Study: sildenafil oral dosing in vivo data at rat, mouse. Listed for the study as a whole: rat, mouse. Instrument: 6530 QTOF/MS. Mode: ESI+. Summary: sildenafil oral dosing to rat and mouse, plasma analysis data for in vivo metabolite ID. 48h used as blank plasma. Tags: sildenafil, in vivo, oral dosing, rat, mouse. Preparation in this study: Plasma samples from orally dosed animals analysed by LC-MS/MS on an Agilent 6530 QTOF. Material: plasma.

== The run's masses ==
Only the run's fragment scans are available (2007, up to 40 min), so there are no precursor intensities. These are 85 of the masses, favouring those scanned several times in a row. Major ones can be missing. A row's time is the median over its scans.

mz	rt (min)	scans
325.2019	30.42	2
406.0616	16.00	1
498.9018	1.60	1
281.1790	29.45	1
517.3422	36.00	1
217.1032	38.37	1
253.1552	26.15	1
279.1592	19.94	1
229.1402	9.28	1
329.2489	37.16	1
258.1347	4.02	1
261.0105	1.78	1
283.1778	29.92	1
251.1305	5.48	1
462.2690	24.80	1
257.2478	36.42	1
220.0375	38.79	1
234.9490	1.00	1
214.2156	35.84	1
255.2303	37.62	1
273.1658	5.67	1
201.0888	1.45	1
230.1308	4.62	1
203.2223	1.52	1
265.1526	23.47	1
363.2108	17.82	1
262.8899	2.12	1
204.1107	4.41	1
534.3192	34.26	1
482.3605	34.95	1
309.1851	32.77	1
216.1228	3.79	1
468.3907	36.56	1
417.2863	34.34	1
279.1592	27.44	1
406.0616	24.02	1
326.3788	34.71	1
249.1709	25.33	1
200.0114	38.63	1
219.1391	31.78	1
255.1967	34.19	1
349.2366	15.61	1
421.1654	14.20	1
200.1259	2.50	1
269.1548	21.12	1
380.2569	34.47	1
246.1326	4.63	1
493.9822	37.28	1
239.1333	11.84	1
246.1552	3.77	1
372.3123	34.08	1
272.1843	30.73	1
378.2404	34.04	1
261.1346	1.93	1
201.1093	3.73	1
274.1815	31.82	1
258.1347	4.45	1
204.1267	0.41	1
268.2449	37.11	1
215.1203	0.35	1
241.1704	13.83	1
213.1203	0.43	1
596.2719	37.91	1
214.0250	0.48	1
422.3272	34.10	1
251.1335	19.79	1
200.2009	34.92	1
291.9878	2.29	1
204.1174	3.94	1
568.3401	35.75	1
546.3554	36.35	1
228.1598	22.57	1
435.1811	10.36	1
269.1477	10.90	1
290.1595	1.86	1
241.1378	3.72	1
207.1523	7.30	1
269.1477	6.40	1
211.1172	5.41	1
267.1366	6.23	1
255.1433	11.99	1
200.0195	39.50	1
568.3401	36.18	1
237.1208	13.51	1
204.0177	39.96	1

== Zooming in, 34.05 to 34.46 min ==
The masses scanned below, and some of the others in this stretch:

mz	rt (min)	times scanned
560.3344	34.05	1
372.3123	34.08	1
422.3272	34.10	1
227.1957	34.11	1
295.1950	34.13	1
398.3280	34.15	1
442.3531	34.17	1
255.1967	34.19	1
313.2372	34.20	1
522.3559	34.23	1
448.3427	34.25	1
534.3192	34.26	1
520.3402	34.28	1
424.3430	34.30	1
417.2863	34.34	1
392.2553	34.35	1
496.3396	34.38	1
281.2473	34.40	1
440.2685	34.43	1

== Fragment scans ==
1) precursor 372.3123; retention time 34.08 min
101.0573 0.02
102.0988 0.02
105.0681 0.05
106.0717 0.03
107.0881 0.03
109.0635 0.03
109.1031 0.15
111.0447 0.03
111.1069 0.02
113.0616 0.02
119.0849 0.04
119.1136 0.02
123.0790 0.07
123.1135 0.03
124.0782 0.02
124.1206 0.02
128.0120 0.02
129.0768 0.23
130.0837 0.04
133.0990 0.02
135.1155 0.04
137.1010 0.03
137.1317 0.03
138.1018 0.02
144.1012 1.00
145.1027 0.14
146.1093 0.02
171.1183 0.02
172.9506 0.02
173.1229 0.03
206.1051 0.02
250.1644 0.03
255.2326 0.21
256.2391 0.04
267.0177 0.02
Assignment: Best ion formula, uncertain: C21H42NO4+. (p = 0.59).
Peaks: 255.2326 = C16H31O2+ | 144.1012 = C7H14NO2+ | 119.0849 = C9H11+

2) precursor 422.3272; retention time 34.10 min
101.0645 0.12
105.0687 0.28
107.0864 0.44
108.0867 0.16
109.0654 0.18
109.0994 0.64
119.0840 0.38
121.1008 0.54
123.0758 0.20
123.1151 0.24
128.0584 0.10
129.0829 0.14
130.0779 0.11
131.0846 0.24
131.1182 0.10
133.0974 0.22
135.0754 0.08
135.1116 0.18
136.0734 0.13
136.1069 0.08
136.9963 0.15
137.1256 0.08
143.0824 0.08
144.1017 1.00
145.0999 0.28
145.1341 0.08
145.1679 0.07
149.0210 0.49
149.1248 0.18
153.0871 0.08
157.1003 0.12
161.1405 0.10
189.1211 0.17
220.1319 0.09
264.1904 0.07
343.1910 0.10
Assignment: Composition C25H44NO4+; not identified further. Some main peaks are unassigned, so the spectrum may be mixed.

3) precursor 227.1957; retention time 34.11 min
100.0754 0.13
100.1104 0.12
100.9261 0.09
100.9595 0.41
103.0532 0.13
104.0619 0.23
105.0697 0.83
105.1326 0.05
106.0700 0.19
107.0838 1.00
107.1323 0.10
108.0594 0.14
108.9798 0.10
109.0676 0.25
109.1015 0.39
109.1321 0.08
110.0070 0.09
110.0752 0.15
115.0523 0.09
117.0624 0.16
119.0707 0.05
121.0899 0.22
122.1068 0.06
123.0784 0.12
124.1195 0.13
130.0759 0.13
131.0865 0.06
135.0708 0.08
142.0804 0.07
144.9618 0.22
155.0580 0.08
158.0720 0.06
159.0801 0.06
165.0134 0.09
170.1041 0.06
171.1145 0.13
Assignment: No annotation.

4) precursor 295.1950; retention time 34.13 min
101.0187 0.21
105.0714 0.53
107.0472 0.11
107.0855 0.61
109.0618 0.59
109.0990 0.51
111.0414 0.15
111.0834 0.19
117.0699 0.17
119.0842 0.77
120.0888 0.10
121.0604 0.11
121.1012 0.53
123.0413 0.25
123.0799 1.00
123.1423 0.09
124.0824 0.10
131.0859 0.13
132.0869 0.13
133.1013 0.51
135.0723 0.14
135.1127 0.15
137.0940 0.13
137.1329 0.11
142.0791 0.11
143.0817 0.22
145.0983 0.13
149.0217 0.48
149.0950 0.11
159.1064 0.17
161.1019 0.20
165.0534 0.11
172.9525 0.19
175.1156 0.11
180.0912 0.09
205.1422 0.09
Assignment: Low-mass fragments fit 137.1329 C10H17+, 133.1013 C10H13+, 131.0859 C10H11+, 121.1012 C9H13+, 117.0699 C9H9+, 107.0855 C8H11+.

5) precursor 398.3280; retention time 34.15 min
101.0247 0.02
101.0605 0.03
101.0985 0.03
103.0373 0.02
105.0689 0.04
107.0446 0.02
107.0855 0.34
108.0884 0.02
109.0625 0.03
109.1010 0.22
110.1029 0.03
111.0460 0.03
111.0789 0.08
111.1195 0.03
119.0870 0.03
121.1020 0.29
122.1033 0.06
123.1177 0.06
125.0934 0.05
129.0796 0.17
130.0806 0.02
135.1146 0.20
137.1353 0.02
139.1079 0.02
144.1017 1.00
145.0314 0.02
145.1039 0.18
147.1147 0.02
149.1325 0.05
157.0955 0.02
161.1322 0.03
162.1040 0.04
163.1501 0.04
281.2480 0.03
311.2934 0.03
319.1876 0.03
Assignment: Composition C23H44NO4+; not identified further. (p = 0.99).
Peaks: 149.1325 = C11H17+ | 144.1017 = C7H14NO2+ | 123.1177 = C9H15+ | 121.1020 = C9H13+ | 109.1010 = C8H13+ | 107.0855 = C8H11+

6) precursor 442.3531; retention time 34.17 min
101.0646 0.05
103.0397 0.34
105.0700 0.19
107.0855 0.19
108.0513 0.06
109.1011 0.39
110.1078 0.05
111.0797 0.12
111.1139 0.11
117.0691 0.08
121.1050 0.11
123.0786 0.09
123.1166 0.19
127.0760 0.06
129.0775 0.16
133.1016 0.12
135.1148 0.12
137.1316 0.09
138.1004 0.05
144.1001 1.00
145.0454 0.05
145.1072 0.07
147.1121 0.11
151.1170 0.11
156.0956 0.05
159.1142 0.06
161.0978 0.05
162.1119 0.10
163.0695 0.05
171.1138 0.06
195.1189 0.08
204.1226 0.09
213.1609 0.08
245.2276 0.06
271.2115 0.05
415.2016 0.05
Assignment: Best ion formula, uncertain: C25H48NO5+.

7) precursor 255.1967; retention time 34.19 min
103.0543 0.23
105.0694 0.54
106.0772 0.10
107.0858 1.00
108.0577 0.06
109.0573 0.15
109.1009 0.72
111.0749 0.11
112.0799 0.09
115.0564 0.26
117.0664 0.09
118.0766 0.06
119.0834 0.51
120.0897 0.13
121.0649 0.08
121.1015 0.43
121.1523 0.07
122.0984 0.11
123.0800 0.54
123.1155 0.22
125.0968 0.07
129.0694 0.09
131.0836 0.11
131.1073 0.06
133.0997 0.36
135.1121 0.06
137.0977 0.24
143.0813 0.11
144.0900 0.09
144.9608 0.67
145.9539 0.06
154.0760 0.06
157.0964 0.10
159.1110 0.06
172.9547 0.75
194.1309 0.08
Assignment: Low-mass fragments fit 131.1073 C7H15O2+, 125.0968 C8H13O+, 121.1015 C9H13+, 109.1009 C8H13+, 107.0858 C8H11+.

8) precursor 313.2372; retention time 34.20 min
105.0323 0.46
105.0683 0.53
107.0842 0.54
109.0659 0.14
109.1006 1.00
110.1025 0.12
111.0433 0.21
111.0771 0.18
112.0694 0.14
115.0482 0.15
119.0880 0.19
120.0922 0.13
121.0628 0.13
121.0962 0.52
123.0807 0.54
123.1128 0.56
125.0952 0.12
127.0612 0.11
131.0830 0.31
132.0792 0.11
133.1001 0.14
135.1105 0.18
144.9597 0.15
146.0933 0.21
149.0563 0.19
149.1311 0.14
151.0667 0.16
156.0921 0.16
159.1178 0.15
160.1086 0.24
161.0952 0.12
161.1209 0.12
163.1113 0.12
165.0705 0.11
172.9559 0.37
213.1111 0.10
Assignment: Best ion formula, uncertain: C18H33O4+.

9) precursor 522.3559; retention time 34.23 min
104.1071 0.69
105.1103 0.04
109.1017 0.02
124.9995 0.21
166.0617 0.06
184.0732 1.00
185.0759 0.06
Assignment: [M+H]+ of LPC 18:1, C26H52NO7P (rule-based lipid annotation).
Peaks: 184.0732 = C5H15NO4P+ | 124.9995 = C2H6O4P+ | 104.1071 = C5H14NO+

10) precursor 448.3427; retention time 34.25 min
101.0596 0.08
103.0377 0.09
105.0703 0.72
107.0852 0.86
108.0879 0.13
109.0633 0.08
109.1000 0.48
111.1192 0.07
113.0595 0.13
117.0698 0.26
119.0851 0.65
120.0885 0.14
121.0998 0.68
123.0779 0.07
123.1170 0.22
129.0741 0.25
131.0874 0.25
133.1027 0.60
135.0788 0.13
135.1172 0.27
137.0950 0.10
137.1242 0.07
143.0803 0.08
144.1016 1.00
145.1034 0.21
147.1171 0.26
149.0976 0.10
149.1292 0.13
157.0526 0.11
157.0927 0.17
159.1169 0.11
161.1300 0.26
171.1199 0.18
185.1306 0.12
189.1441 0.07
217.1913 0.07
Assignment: Composition C27H46NO4+; not identified further. (p = 1.00).
Peaks: 159.1169 = C12H15+ | 157.0526 = C10H7NO+• | 147.1171 = C11H15+ | 144.1016 = C7H14NO2+ | 135.1172 = C10H15+ | 123.1170 = C9H15+ | 119.0851 = C9H11+ | 117.0698 = C9H9+ | 113.0595 = C6H9O2+ | 107.0852 = C8H11+ | 105.0703 = C8H9+ | 101.0596 = C5H9O2+

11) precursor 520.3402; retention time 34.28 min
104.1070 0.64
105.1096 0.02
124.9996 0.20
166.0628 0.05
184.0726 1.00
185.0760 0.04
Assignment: LPC 18:2, C26H50NO7P, [M+H]+; lysophosphatidylcholine by its class-specific fragments.
Peaks: 184.0726 = C5H15NO4P+ | 166.0628 = C5H13NO3P+ | 124.9996 = C2H6O4P+ | 104.1070 = C5H14NO+

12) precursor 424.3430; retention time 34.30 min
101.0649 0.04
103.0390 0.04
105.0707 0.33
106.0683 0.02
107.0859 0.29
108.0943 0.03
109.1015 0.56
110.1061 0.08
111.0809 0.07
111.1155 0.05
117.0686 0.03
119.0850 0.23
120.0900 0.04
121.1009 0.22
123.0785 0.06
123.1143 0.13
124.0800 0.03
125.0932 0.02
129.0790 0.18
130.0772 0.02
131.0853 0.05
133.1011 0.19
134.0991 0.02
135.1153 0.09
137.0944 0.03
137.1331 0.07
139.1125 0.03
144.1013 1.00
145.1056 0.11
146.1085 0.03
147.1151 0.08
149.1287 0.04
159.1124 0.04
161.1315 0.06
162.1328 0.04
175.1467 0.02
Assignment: Composition C25H46NO4+; not identified further. (p = 1.00).
Peaks: 144.1013 = C7H14NO2+ | 137.1331 = C10H17+ | 133.1011 = C10H13+ | 121.1009 = C9H13+ | 119.0850 = C9H11+ | 111.0809 = C7H11O+ | 109.1015 = C8H13+ | 107.0859 = C8H11+ | 105.0707 = C8H9+ | 103.0390 = C4H7O3+

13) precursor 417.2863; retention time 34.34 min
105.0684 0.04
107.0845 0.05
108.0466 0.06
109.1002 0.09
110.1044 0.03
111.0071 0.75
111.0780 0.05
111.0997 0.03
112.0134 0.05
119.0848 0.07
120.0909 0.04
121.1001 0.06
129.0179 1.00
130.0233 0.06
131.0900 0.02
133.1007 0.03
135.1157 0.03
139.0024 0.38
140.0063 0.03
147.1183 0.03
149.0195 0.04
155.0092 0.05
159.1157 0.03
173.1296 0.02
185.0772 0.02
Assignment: Low-mass fragments fit 119.0848 C9H11+, 111.0071 C5H3O3+.

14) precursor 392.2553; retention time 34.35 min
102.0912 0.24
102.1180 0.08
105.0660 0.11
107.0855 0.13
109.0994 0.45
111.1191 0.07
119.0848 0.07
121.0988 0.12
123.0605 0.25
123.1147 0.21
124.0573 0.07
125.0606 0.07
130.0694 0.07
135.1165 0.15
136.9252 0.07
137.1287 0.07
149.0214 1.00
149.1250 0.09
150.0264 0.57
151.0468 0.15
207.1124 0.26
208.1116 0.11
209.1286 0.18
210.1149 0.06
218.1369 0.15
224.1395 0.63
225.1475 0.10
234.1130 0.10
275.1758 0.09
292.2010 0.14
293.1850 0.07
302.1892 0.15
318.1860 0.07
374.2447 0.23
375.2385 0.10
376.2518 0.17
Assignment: Mass differences fit H2O to 374.2447. Low-mass fragments fit 135.1165 C10H15+, 125.0606 C7H9O2+, 119.0848 C9H11+, 107.0855 C8H11+, 105.0660 C3H9N2O2+.

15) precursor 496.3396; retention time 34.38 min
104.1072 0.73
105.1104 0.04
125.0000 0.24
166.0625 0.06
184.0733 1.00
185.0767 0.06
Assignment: Lipid: LPC 16:0 (C24H50NO7P, [M+H]+).
Peaks: 184.0733 = C5H15NO4P+ | 166.0625 = C5H13NO3P+ | 125.0000 = C2H6O4P+ | 104.1072 = C5H14NO+

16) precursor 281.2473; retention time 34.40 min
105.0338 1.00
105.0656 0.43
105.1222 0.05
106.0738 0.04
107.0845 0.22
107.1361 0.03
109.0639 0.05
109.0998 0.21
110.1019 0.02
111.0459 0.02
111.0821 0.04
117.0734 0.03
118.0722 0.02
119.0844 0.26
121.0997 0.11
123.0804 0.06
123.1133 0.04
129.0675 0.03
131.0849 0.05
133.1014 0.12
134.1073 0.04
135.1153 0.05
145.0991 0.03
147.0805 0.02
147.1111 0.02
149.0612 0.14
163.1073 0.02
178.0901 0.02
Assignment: Best ion formula, uncertain: C18H33O2+. Another ion of the same compound would help confirm this.

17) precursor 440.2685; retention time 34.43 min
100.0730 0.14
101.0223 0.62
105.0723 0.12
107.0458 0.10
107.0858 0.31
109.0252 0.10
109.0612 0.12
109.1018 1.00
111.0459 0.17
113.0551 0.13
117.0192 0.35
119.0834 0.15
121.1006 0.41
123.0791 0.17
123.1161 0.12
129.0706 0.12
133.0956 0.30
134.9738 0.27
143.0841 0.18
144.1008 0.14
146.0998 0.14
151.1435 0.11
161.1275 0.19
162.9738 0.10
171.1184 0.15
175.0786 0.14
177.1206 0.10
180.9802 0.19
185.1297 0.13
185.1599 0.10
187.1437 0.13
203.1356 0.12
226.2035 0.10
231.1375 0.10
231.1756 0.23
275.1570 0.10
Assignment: Low-mass fragments fit 129.0706 C10H9+, 121.1006 C9H13+, 109.1018 C8H13+, 107.0858 C8H11+.

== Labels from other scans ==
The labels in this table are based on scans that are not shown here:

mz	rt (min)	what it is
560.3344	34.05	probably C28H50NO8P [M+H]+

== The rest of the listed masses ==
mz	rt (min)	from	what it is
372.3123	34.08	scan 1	tentatively C21H42NO4+
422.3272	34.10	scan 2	probably C25H44NO4+ (the spectrum may be mixed)
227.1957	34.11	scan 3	unassigned
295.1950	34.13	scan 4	unassigned
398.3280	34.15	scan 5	C23H44NO4+
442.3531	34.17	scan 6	tentatively C25H48NO5+
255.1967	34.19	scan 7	unassigned
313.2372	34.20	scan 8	tentatively C18H33O4+
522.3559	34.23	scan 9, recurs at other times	LPC 18:1, C26H52NO7P [M+H]+ (perhaps background, or a peak's tail)
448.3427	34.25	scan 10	C27H46NO4+
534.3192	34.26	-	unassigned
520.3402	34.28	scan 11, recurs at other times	LPC 18:2, C26H50NO7P [M+H]+ (perhaps background, or a peak's tail)
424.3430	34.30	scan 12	C25H46NO4+
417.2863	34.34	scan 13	unassigned
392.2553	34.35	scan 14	unassigned
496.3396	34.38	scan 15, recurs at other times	LPC 16:0, C24H50NO7P [M+H]+ (perhaps background, or a peak's tail)
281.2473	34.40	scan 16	tentatively C18H33O2+
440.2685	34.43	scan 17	unassigned